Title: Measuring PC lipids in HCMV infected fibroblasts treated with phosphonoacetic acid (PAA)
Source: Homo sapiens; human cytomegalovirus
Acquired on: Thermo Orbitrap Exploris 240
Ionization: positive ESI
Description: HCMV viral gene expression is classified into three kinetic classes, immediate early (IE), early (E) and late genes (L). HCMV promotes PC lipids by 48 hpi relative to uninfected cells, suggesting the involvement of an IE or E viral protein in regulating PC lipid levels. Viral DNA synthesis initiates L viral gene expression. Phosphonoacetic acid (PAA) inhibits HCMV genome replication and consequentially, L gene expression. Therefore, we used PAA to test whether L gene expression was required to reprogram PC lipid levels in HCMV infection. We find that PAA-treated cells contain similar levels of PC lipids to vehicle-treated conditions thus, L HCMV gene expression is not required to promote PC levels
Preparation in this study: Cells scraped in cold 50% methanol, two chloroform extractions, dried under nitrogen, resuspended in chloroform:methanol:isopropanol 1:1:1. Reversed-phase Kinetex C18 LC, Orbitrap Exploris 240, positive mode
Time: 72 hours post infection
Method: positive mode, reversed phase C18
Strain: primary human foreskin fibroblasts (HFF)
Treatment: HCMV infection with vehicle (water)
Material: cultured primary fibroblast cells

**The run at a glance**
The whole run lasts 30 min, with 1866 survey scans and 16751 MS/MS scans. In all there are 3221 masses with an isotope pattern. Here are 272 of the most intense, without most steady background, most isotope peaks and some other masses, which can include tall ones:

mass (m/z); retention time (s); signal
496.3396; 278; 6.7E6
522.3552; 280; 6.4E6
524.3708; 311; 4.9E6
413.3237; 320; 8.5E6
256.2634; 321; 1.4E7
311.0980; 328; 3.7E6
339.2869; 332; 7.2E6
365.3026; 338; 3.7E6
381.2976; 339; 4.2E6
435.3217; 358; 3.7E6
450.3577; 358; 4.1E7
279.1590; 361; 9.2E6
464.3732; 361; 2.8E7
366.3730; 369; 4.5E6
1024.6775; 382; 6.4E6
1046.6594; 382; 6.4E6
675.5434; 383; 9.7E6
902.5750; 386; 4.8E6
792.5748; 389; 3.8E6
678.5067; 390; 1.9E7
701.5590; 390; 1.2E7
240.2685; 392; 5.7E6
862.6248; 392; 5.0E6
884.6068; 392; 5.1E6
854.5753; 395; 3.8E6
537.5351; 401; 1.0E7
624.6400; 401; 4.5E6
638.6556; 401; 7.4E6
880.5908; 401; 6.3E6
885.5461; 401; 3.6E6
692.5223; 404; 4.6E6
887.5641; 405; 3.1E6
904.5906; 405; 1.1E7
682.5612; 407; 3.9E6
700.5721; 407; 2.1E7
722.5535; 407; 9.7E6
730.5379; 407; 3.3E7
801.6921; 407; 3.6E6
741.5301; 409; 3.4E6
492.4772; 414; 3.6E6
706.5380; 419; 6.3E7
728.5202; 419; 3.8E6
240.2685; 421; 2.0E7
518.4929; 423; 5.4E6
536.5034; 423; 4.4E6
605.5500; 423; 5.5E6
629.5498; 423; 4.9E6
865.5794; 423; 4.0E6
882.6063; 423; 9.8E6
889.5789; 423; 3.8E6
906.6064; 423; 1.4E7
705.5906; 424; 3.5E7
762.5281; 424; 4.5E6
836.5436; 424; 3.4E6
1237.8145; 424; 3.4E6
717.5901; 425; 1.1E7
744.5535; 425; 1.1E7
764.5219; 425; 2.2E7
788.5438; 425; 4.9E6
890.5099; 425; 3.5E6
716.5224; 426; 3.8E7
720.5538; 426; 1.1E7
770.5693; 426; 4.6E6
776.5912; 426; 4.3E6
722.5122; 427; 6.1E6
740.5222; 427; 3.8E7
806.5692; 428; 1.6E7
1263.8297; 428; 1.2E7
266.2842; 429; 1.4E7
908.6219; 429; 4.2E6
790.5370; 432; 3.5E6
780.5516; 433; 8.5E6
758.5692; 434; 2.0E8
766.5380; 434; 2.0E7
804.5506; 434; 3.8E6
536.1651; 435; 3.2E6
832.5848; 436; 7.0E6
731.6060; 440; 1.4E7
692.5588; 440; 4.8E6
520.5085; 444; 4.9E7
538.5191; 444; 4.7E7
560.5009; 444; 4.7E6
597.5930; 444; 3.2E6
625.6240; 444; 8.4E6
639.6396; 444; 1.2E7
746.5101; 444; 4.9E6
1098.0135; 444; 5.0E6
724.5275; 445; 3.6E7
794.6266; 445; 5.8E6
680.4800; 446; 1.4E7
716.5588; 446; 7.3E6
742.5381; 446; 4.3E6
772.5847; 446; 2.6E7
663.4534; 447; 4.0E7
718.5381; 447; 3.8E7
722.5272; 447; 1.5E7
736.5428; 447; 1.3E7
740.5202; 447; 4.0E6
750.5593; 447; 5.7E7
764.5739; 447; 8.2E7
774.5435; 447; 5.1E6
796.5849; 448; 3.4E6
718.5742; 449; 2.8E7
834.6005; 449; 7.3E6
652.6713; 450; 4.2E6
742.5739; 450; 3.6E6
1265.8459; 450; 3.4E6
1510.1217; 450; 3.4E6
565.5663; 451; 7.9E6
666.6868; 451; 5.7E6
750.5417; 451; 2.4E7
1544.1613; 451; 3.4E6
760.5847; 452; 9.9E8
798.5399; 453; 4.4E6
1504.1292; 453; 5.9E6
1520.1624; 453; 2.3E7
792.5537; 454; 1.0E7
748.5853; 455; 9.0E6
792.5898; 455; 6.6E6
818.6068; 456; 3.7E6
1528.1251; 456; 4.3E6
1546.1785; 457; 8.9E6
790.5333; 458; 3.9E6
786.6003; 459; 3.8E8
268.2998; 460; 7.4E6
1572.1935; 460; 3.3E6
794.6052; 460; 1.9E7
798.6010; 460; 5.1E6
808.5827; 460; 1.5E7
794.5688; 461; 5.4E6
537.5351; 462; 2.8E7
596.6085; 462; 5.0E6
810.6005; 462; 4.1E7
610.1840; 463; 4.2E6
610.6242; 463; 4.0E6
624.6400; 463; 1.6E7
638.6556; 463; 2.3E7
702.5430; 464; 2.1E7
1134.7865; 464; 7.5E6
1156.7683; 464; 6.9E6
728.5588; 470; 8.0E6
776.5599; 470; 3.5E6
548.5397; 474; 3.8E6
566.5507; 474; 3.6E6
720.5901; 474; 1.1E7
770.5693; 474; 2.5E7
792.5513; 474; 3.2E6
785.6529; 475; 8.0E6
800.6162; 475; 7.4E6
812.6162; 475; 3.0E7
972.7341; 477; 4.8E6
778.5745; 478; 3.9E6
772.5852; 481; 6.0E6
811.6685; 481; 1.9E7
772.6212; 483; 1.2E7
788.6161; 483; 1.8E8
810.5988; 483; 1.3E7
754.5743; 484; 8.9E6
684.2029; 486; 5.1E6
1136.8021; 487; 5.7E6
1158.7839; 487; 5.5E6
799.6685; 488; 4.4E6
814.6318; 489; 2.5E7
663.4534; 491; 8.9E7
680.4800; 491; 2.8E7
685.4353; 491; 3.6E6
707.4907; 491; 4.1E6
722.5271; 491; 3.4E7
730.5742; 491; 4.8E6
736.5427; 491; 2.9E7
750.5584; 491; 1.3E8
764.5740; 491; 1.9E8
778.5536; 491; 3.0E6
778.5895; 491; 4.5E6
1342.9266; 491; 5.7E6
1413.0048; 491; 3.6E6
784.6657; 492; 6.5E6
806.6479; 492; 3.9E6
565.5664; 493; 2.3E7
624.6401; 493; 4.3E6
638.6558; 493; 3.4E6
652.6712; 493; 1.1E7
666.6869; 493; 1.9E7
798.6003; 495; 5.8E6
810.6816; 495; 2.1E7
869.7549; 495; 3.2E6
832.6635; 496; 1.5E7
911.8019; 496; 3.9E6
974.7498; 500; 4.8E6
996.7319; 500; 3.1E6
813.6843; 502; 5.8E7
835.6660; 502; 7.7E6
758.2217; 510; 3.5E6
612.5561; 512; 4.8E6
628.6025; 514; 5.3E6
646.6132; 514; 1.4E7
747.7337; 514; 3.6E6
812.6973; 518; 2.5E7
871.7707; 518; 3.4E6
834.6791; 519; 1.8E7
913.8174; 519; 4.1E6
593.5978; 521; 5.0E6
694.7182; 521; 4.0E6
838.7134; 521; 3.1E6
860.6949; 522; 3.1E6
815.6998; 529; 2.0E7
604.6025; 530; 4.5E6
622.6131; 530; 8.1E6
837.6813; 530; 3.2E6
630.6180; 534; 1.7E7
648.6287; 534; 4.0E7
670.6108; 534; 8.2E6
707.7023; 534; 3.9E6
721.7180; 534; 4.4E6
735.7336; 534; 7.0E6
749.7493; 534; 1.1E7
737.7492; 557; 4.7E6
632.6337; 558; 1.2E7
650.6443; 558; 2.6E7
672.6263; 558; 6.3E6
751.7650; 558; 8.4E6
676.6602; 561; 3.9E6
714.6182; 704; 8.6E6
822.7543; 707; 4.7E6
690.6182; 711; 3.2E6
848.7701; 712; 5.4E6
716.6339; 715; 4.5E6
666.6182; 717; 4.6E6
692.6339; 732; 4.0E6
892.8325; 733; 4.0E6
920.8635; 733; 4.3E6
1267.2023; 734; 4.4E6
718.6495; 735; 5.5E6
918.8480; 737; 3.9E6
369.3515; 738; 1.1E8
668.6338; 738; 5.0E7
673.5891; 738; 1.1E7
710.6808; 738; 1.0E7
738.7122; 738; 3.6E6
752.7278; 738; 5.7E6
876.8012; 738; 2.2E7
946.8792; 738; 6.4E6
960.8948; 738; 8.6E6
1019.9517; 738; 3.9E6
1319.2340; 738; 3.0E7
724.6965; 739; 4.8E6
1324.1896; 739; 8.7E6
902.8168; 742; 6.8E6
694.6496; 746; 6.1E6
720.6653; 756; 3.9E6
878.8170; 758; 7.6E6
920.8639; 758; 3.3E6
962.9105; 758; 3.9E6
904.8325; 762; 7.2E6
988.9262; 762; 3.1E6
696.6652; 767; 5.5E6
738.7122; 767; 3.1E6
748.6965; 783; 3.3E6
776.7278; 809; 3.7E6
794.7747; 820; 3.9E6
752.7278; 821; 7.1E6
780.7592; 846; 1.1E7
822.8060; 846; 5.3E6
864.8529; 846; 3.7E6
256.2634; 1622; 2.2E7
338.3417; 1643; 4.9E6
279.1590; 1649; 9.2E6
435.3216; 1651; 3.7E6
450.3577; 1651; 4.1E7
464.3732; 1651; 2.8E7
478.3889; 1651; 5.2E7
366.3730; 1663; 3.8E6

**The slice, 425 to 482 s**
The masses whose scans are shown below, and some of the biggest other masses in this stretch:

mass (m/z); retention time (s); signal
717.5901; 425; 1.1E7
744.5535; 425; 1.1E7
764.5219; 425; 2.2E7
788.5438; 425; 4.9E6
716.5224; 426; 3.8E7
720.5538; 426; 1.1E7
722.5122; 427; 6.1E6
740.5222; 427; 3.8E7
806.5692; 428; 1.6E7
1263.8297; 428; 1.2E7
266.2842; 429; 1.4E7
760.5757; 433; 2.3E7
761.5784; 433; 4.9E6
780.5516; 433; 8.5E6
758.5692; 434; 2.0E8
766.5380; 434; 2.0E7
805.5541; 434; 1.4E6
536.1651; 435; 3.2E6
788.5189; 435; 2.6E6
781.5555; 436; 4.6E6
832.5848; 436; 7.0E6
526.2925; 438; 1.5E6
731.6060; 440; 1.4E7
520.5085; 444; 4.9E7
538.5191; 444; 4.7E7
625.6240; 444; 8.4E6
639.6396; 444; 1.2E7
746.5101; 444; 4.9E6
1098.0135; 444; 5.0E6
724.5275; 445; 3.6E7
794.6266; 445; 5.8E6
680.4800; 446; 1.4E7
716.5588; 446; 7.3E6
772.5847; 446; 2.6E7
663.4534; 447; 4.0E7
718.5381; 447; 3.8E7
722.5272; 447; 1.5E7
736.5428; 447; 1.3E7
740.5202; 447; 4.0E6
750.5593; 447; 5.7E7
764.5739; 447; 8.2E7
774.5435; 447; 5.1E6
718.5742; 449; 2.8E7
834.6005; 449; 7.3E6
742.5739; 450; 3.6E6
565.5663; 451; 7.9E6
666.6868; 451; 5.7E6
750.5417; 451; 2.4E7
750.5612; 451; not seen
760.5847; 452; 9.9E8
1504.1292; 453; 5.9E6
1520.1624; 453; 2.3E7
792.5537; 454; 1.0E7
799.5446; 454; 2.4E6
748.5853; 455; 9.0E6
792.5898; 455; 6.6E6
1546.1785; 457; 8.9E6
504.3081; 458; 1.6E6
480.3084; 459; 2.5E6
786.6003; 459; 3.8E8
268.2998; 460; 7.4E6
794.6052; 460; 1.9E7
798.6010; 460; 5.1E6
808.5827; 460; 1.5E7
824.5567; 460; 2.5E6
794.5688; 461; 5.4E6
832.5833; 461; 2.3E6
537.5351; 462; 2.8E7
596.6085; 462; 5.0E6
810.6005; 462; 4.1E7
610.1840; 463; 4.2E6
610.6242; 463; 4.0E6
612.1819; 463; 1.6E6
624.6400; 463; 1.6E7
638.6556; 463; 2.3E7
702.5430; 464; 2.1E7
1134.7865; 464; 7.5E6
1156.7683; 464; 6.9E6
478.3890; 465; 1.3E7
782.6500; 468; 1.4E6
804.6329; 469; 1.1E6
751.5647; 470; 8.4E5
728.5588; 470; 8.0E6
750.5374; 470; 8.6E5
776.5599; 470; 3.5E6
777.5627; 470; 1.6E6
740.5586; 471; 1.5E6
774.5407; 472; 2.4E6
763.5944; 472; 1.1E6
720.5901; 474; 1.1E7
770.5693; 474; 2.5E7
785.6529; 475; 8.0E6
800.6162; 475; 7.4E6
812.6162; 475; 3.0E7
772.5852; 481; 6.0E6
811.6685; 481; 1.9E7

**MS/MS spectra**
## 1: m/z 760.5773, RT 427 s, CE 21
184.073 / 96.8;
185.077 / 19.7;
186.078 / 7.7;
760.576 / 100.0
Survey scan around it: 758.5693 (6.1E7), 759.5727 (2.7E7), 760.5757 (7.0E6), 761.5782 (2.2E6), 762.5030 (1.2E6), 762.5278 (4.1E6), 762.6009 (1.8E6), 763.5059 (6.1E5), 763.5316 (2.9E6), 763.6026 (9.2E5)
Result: Likely the lipid PC 34:2 (C42H80NO8P, [M+H]+). The selected precursor is its M+2 isotope peak.

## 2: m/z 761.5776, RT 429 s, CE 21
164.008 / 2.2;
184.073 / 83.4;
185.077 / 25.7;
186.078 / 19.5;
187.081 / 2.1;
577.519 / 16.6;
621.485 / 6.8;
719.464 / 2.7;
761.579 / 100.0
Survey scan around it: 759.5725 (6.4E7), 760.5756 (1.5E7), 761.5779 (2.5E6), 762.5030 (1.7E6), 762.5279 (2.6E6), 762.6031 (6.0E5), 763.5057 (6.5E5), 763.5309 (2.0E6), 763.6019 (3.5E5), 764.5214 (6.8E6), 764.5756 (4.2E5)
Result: Best ion formula, uncertain: C41H82N2O8P+. Another ion of the same compound would help confirm this.
Fragment ions: 184.073 C5H15NO4P+; 577.519 C37H69O4+; 621.485 C34H70O7P+; 761.579 C41H82N2O8P+ precursor

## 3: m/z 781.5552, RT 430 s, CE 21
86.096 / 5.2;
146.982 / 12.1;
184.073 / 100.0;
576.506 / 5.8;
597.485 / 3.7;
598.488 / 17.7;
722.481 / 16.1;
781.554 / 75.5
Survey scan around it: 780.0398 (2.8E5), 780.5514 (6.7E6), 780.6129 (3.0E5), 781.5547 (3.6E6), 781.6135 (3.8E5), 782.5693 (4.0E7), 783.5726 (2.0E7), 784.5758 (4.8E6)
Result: The ion is C42H80NNaO8P+. Class: Glycerophospholipids. The selected precursor is its M+1 isotope peak.

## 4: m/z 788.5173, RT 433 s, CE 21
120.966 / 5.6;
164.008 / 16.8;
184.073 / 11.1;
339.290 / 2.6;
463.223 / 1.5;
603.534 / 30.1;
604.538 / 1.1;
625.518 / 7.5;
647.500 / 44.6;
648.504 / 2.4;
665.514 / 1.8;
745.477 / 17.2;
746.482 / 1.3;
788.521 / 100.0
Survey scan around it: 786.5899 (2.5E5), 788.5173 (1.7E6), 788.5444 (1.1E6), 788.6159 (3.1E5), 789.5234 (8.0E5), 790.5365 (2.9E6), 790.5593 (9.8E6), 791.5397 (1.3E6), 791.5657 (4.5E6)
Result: Best ion formula, uncertain: C43H76NNaO8P+. Class: Glycerophospholipids.
Fragment ions: 164.008 C2H8NNaO4P+; 339.290 C21H39O3+; 647.500 C41H68NaO4+; 745.477 C41H71NaO8P+; 788.521 C43H76NNaO8P+ precursor

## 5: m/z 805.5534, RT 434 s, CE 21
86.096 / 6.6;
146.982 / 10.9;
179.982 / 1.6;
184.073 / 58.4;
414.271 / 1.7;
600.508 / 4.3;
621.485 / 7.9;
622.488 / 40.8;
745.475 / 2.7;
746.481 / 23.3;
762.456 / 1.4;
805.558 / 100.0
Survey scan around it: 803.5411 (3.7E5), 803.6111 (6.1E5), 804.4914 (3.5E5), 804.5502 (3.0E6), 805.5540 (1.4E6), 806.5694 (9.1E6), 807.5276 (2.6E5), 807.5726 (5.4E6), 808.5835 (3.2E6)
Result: The ion is C44H80NNaO8P+. Class: Glycerophospholipids. The selected precursor is its M+1 isotope peak.

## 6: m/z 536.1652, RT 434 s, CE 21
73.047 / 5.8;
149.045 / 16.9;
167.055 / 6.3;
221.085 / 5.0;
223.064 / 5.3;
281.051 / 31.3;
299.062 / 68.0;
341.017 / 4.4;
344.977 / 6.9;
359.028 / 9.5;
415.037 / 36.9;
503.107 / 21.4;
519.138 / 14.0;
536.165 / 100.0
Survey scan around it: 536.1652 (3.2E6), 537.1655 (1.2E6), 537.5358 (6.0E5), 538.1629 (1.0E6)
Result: Losses from the precursor: NH3 to 519.138.

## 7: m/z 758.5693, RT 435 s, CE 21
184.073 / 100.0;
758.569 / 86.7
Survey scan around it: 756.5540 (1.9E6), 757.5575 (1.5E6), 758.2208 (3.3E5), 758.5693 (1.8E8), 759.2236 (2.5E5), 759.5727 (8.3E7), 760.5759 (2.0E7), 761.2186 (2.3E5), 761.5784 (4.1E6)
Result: Likely formula C42H80NO8P ([M+H]+, ion C42H81NO8P+).
Fragment ions: 184.073 C5H15NO4P+; 758.569 C42H81NO8P+ precursor

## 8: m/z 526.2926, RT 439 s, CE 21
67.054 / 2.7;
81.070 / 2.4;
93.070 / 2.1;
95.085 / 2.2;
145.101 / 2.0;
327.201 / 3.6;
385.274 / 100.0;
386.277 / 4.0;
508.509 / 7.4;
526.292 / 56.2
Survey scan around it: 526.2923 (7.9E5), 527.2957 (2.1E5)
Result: Level 3: LPE 22:6 | C27H44NO7P | [M+H]+. The chain is known only by its carbons and double bonds.
Fragment ions: 385.274 C25H37O3+; 526.292 C27H45NO7P+ precursor

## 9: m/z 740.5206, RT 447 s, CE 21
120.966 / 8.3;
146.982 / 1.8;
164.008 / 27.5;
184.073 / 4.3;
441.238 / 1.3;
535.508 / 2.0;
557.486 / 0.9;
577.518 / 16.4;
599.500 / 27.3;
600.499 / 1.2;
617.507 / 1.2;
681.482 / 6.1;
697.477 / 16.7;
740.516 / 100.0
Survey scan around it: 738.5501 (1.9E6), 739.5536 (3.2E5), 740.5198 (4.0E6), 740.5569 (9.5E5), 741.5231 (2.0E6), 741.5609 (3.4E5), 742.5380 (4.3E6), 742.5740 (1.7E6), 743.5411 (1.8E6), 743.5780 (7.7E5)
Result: Best ion formula, uncertain: C39H76NNaO8P+.
Fragment ions: 146.982 C2H5NaO4P+; 164.008 C2H8NNaO4P+; 441.238 C21H39NaO6P+; 535.508 C35H67O3+; 577.518 C37H69O4+; 599.500 C37H68NaO4+; 600.499 C38H66NO4+; 681.482 C37H71NaO7P+; 697.477 C37H71NaO8P+; 740.516 C39H76NNaO8P+ precursor

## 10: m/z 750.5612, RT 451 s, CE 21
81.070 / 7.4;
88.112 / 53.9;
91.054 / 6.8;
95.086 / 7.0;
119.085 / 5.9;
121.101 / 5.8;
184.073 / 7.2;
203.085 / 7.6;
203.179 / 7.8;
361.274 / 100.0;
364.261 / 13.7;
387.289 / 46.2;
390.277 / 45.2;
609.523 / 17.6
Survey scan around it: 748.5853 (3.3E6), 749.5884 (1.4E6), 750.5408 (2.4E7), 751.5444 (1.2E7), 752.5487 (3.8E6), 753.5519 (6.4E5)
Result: Unknown.

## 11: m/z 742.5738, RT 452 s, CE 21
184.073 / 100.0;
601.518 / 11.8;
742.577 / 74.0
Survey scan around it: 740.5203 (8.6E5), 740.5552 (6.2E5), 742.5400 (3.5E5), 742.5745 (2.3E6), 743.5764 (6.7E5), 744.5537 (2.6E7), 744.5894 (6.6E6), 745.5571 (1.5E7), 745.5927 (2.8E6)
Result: Likely formula C42H80NO7P ([M+H]+, ion C42H81NO7P+).
Fragment ions: 184.073 C5H15NO4P+; 601.518 C39H69O4+; 742.577 C42H81NO7P+ precursor

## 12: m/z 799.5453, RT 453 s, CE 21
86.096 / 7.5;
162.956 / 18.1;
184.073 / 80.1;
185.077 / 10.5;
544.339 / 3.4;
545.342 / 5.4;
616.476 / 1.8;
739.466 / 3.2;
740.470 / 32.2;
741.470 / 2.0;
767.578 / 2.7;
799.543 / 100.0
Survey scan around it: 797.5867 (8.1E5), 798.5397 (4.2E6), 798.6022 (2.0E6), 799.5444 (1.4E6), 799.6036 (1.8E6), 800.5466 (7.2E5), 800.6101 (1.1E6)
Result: Tentatively the lipid PC O-34:2;O (C42H82NO8P, [M+K]+). The selected precursor is its M+1 isotope peak. The spectrum may be mixed.

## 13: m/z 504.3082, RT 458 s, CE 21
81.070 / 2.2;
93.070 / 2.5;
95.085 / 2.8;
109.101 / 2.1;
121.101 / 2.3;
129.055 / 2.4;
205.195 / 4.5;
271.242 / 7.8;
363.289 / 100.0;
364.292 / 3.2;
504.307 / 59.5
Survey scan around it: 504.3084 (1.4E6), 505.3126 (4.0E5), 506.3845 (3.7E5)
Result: LPE 20:3, C25H46NO7P, [M+H]+; lysophosphatidylethanolamine by its class-specific fragments.
Fragment ions: 205.195 C15H25+; 271.242 C20H31+; 363.289 C23H39O3+; 504.307 C25H47NO7P+ precursor

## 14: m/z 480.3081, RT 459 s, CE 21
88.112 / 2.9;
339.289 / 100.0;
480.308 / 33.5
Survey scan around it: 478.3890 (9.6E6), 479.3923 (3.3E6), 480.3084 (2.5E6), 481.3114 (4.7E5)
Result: Lipid: LPE 18:1 (C23H46NO7P, [M+H]+).
Fragment ions: 339.289 C21H39O3+; 480.308 C23H47NO7P+ precursor

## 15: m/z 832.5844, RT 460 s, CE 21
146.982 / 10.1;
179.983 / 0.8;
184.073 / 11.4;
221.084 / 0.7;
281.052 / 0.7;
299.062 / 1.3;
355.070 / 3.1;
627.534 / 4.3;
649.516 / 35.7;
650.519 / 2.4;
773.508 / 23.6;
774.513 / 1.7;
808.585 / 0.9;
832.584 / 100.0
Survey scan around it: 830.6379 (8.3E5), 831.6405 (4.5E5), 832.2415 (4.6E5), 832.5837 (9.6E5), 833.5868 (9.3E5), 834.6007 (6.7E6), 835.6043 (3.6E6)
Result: Likely formula C46H84NO8P ([M+Na]+, ion C46H84NNaO8P+).
Fragment ions: 146.982 C2H5NaO4P+; 773.508 C43H75NaO8P+; 832.584 C46H84NNaO8P+ precursor

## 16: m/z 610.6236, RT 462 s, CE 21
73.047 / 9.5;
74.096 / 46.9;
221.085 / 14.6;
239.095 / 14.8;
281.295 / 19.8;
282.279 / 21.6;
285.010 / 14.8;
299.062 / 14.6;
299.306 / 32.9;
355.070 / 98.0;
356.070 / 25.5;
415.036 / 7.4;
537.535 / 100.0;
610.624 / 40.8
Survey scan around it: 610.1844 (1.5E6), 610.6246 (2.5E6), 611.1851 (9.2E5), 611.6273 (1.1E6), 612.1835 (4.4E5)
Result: No annotation.

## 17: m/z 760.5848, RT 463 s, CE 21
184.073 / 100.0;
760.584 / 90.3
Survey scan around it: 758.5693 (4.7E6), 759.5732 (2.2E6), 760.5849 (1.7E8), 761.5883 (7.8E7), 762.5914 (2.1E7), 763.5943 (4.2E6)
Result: Likely formula C42H82NO8P ([M+H]+, ion C42H83NO8P+). Class: Glycerophospholipids. This scan alone may not settle the call.
Fragment ions: 184.073 C5H15NO4P+; 760.584 C42H83NO8P+ precursor

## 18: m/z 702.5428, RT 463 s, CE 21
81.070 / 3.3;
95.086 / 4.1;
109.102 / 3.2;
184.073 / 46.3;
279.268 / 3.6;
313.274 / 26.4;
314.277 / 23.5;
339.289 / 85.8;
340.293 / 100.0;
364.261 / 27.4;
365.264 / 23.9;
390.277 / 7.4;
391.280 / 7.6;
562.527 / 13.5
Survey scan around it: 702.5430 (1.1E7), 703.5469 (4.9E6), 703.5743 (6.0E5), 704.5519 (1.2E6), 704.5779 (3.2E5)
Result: The ion is C39H77NO7P+.
Fragment ions: 95.086 C7H11+; 184.073 C5H15NO4P+; 313.274 C19H37O3+; 339.289 C21H39O3+; 364.261 C18H39NO4P+; 390.277 C20H41NO4P+

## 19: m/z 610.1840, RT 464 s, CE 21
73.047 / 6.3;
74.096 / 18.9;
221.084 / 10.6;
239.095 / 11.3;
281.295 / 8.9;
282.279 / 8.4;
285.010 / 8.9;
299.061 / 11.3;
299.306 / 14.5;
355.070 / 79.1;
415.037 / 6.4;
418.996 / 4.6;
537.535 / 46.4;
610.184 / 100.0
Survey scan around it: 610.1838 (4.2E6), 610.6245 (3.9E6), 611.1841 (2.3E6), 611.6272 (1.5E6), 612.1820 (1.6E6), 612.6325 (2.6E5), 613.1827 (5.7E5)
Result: Likely siloxane background ion. This scan alone may not settle the call.

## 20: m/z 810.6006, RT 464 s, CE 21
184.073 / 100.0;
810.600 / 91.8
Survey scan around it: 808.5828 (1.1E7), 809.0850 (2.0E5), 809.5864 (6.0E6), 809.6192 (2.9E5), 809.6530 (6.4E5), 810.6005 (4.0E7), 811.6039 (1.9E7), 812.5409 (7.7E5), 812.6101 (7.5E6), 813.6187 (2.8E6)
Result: Elutes with scan 15, and together they fit one molecule, C46H84NO8P, as [M+Na]+ there and [M+H]+ here. The ion is then C46H85NO8P+.
Fragment ions: 184.073 C5H15NO4P+; 810.600 C46H85NO8P+ precursor

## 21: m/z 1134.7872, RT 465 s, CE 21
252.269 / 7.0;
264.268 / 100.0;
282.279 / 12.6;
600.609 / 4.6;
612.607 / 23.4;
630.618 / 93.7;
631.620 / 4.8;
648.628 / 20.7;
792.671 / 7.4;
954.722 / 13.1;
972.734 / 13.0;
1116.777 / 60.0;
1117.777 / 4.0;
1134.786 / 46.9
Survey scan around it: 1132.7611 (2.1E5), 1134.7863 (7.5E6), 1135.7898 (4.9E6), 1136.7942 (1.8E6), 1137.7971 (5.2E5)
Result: Likely formula C60H111NO18 ([M+H]+, ion C60H112NO18+).
Fragment ions: 252.269 C17H34N+; 264.268 C18H34N+; 282.279 C18H36NO+; 630.618 C42H80NO2+; 648.628 C42H82NO3+; 792.671 C48H90NO7+; 954.722 C54H100NO12+; 972.734 C54H102NO13+; 1116.777 C60H110NO17+; 1134.786 C60H112NO18+ precursor

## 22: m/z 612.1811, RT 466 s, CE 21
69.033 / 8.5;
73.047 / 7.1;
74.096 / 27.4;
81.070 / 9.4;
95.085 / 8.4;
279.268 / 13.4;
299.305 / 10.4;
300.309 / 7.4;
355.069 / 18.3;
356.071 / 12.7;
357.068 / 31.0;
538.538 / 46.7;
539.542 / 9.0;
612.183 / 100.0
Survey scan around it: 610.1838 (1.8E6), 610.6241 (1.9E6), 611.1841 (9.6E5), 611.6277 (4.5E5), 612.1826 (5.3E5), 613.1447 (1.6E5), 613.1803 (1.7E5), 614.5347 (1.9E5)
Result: Unassigned.

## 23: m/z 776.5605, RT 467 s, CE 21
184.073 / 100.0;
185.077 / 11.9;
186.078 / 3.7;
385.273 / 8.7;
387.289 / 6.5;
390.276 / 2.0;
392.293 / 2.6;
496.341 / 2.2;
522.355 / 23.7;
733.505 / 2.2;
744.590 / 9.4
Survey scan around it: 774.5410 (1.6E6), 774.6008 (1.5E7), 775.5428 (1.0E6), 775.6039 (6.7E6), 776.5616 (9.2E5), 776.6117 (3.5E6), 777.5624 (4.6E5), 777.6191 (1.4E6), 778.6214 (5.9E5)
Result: Best ion formula, uncertain: C45H79NO7P+. Class: Glycerophospholipids. The spectrum may be mixed.
Fragment ions: 184.073 C5H15NO4P+; 385.273 C25H37O3+; 387.289 C25H39O3+; 522.355 C26H53NO7P+

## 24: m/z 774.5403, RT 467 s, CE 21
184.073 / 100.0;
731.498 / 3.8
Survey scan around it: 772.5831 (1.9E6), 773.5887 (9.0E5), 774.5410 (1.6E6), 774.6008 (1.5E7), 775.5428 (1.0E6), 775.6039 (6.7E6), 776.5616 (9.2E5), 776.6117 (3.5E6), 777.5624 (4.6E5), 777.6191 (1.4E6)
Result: Best ion formula, uncertain: C43H78NNaO7P+. Another ion of the same compound would help confirm this. The spectrum may be mixed.

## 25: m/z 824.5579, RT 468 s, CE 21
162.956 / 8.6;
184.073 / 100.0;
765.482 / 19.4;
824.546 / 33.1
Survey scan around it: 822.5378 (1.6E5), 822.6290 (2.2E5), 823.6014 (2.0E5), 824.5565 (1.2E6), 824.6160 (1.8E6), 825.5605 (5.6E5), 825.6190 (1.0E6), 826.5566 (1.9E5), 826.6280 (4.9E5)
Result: Likely the lipid PC 36:2 (C44H84NO8P, [M+K]+). Another ion of the same compound would help confirm this. The spectrum may be mixed.
Fragment ions: 162.956 C2H5KO4P+; 765.482 C41H75KO8P+

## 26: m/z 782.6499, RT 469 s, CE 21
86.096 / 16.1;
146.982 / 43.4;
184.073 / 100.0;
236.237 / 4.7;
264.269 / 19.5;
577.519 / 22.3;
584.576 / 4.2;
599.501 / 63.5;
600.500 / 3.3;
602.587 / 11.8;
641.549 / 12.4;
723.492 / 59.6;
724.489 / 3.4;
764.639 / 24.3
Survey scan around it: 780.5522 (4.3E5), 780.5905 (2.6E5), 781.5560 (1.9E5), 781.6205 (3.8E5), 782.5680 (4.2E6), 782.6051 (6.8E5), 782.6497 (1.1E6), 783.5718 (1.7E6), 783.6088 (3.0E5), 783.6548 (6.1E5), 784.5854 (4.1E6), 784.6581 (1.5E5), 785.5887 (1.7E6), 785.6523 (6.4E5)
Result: Unassigned. The spectrum may be mixed.

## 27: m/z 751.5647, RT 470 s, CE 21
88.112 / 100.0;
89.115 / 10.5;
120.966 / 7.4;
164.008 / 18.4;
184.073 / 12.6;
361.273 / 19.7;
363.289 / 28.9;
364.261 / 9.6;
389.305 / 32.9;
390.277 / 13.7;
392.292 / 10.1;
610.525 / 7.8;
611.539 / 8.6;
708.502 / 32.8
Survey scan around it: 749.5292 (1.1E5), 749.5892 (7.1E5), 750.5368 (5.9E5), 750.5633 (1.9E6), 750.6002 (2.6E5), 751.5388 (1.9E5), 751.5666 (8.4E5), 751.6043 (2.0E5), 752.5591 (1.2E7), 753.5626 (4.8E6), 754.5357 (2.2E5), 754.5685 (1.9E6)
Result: Best ion formula, uncertain: C44H80O7P+. This scan alone may not settle the call.

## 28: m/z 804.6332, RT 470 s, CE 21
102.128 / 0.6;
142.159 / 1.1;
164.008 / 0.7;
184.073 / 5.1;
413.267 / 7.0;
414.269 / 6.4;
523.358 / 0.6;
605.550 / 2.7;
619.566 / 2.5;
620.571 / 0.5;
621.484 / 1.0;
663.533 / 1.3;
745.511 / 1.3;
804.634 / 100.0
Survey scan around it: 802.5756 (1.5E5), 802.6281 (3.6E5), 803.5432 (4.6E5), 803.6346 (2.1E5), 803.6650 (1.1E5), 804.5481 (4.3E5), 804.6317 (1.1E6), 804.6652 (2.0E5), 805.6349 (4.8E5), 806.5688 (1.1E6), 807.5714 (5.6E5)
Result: Not annotated.

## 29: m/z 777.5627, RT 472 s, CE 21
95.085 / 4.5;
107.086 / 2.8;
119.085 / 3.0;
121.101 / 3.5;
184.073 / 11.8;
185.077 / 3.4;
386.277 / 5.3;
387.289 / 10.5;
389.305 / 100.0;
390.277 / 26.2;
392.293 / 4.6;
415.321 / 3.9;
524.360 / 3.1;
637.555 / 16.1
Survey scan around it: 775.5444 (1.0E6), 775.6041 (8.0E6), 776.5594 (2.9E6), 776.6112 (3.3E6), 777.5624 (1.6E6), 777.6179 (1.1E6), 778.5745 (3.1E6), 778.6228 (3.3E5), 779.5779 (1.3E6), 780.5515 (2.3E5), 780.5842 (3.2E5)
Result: Best ion formula, uncertain: C45H79NO7P+. The selected precursor is its M+1 isotope peak.

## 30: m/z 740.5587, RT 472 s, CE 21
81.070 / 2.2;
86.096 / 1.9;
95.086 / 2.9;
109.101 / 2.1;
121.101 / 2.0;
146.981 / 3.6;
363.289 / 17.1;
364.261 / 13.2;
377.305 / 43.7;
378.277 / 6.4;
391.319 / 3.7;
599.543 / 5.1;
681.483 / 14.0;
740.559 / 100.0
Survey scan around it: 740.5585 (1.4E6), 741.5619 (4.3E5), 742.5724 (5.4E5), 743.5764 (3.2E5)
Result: Likely formula C42H78NO7P ([M+H]+, ion C42H79NO7P+).
Fragment ions: 81.070 C6H9+; 86.096 C5H12N+; 95.086 C7H11+; 109.101 C8H13+; 121.101 C9H13+; 363.289 C23H39O3+; 364.261 C18H39NO4P+; 377.305 C24H41O3+; 378.277 C19H41NO4P+; 740.559 C42H79NO7P+ precursor

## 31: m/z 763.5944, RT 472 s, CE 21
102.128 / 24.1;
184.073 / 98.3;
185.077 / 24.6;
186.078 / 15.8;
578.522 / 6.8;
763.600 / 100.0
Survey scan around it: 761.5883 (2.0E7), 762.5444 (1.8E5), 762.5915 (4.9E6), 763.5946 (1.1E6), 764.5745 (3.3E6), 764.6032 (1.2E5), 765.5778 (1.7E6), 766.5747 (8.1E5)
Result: Best ion formula, uncertain: C41H84N2O8P+.
Fragment ions: 102.128 C6H16N+; 184.073 C5H15NO4P+; 763.600 C41H84N2O8P+ precursor

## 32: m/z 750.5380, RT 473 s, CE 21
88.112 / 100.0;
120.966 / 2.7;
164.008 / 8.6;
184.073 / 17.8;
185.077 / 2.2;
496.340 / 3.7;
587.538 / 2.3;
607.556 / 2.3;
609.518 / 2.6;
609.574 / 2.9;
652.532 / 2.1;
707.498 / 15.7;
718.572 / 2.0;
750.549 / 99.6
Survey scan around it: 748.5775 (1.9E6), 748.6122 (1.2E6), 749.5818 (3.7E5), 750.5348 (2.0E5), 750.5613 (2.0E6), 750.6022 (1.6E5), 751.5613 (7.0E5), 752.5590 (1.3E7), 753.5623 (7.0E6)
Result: Likely the lipid PE O-36:3 (C41H78NO7P, [M+Na]+). The spectrum may be mixed.
Fragment ions: 88.112 C5H14N+; 164.008 C2H8NNaO4P+; 707.498 C39H73NaO7P+; 750.549 C41H78NNaO7P+ precursor

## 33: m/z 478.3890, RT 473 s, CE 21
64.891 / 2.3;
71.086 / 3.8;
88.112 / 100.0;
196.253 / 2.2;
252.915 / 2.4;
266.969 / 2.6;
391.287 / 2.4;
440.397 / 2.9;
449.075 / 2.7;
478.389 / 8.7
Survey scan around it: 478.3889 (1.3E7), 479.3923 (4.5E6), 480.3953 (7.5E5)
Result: Best ion formula, uncertain: C29H52NO4+.
Fragment ions: 88.112 C5H14N+; 478.389 C29H52NO4+ precursor

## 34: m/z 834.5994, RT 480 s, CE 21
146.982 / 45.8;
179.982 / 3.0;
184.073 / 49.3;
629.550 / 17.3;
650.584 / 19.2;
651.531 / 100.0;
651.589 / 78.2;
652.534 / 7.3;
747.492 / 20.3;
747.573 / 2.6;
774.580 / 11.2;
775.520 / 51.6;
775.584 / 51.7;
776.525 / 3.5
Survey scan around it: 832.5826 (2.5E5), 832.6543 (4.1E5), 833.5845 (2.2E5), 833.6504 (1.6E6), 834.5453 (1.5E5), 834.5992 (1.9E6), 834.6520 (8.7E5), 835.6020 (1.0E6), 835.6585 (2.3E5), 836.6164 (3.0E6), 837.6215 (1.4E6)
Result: Lipid PC 38:3 (C46H86NO8P, [M+Na]+); chains and positions are not fixed. Another ion of the same compound would help confirm this.
Fragment ions: 146.982 C2H5NaO4P+; 629.550 C41H73O4+; 651.589 C39H80NaO5+; 747.492 C41H73NaO8P+; 774.580 C46H81NO6P+; 775.584 C44H83NNaO6P+•

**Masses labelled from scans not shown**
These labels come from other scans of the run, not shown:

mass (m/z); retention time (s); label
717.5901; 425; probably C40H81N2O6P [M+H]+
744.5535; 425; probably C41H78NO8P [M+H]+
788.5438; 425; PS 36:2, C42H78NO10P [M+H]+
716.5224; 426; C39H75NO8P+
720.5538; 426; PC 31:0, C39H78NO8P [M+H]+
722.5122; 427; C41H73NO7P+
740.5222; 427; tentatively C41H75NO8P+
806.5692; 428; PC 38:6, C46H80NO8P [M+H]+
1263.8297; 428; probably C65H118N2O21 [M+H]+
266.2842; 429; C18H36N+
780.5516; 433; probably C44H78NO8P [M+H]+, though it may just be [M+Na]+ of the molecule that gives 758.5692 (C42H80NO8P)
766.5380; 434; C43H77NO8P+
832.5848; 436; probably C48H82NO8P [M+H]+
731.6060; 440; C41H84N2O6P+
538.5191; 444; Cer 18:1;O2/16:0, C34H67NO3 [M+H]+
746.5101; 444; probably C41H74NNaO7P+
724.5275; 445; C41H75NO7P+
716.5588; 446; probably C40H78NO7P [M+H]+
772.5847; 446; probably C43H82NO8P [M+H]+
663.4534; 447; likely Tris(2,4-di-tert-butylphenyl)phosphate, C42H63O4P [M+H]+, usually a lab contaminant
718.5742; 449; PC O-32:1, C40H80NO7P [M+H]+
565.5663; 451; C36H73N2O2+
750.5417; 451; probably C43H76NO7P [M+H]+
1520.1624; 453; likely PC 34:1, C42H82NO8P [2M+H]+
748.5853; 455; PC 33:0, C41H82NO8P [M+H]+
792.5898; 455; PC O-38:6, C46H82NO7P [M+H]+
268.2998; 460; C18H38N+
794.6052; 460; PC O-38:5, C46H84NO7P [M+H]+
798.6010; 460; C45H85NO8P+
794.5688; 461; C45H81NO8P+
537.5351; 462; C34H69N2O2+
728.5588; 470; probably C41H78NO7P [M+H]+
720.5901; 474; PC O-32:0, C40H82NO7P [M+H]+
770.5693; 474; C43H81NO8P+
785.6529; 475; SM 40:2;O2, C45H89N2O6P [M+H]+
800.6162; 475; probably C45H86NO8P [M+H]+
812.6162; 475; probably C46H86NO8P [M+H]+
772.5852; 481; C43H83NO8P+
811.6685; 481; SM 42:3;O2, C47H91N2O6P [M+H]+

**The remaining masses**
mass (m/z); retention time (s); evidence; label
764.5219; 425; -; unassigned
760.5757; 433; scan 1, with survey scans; probably an isotope peak of 758.5692
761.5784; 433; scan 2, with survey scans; probably an isotope peak of 758.5692, and not the ion that its scan alone suggests
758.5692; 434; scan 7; probably C42H80NO8P [M+H]+
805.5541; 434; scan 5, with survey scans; probably an isotope peak of 804.5506
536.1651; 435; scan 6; unassigned
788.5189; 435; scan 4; tentatively C43H76NNaO8P+
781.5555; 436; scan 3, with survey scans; probably an isotope peak of 780.5516
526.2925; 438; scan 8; LPE 22:6, C27H44NO7P [M+H]+
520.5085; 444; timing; probably [M+H-H2O]+ of the molecule that gives 538.5191 (Cer 18:1;O2/16:0)
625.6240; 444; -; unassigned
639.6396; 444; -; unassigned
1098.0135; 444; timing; probably [2M+Na]+ of the molecule that gives 538.5191 (Cer 18:1;O2/16:0)
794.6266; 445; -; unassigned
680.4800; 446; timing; probably [M+NH4]+ of the molecule that gives 663.4534 (likely Tris(2,4-di-tert-butylphenyl)phosphate), usually a lab contaminant
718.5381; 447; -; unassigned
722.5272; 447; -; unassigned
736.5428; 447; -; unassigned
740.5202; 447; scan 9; tentatively C39H76NNaO8P+
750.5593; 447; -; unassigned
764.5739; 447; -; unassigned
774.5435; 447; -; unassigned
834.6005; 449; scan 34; likely PC 38:3, C46H86NO8P [M+Na]+
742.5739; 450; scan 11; probably C42H80NO7P [M+H]+
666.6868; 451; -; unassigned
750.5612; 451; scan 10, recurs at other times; unassigned (perhaps background, or a peak's tail)
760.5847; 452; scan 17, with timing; probably [M+H]+ of the molecule that gives 1520.1624 (likely PC 34:1)
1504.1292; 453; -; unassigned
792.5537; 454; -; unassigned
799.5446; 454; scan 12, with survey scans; probably an isotope peak of 798.5399
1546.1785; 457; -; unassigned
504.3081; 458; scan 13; LPE 20:3, C25H46NO7P [M+H]+
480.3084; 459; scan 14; LPE 18:1, C23H46NO7P [M+H]+
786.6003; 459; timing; probably [M+H]+ of the molecule that gives 824.5567 (likely PC 36:2)
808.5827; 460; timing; probably [M+Na]+ of the molecule that gives 824.5567 (likely PC 36:2)
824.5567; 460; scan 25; likely PC 36:2, C44H84NO8P [M+K]+ (the spectrum may be mixed)
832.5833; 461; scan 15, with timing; probably [M+Na]+ of the molecule that gives 810.6005 (C46H84NO8P)
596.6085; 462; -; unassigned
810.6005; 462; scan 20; probably C46H84NO8P [M+H]+
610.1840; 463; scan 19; probably a siloxane background ion
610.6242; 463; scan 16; unassigned
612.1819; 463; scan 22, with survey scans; probably an isotope peak of 610.1840
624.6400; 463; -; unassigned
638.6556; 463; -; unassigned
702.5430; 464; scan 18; C39H77NO7P+
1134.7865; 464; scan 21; probably C60H111NO18 [M+H]+
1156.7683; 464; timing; probably [M+Na]+ of the molecule that gives 1134.7865 (C60H111NO18)
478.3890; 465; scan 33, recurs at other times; tentatively C29H52NO4+ (perhaps background, or a peak's tail)
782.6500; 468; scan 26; unassigned
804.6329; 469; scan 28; unassigned
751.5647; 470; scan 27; tentatively C44H80O7P+
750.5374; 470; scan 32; likely PE O-36:3, C41H78NO7P [M+Na]+ (the spectrum may be mixed)
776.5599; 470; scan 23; tentatively C45H79NO7P+ (the spectrum may be mixed)
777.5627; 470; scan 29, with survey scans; probably an isotope peak of 776.5599
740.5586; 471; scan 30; probably C42H78NO7P [M+H]+
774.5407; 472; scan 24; tentatively C43H78NNaO7P+ (the spectrum may be mixed)
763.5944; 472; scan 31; tentatively C41H84N2O8P+

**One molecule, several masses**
- At 444 s, 3 masses probably come from one molecule, Cer 18:1;O2/16:0 (C34H67NO3): 538.5191 [M+H]+, 520.5085 [M+H-H2O]+ and 1098.0135 [2M+Na]+.
- At 447 s, 2 masses probably come from one molecule, likely Tris(2,4-di-tert-butylphenyl)phosphate (C42H63O4P), usually a lab contaminant: 663.4534 [M+H]+ and 680.4800 [M+NH4]+.
- At 453 s, 2 masses probably come from one molecule, likely PC 34:1 (C42H82NO8P): 1520.1624 [2M+H]+ and 760.5847 [M+H]+.
- At 460 s, 3 masses probably come from one molecule, likely PC 36:2 (C44H84NO8P): 824.5567 [M+K]+, 786.6003 [M+H]+ and 808.5827 [M+Na]+.
- At 462 s, 2 masses probably come from one molecule, C46H84NO8P: 810.6005 [M+H]+ and 832.5833 [M+Na]+.
- At 464 s, 2 masses probably come from one molecule, C60H111NO18: 1134.7865 [M+H]+ and 1156.7683 [M+Na]+.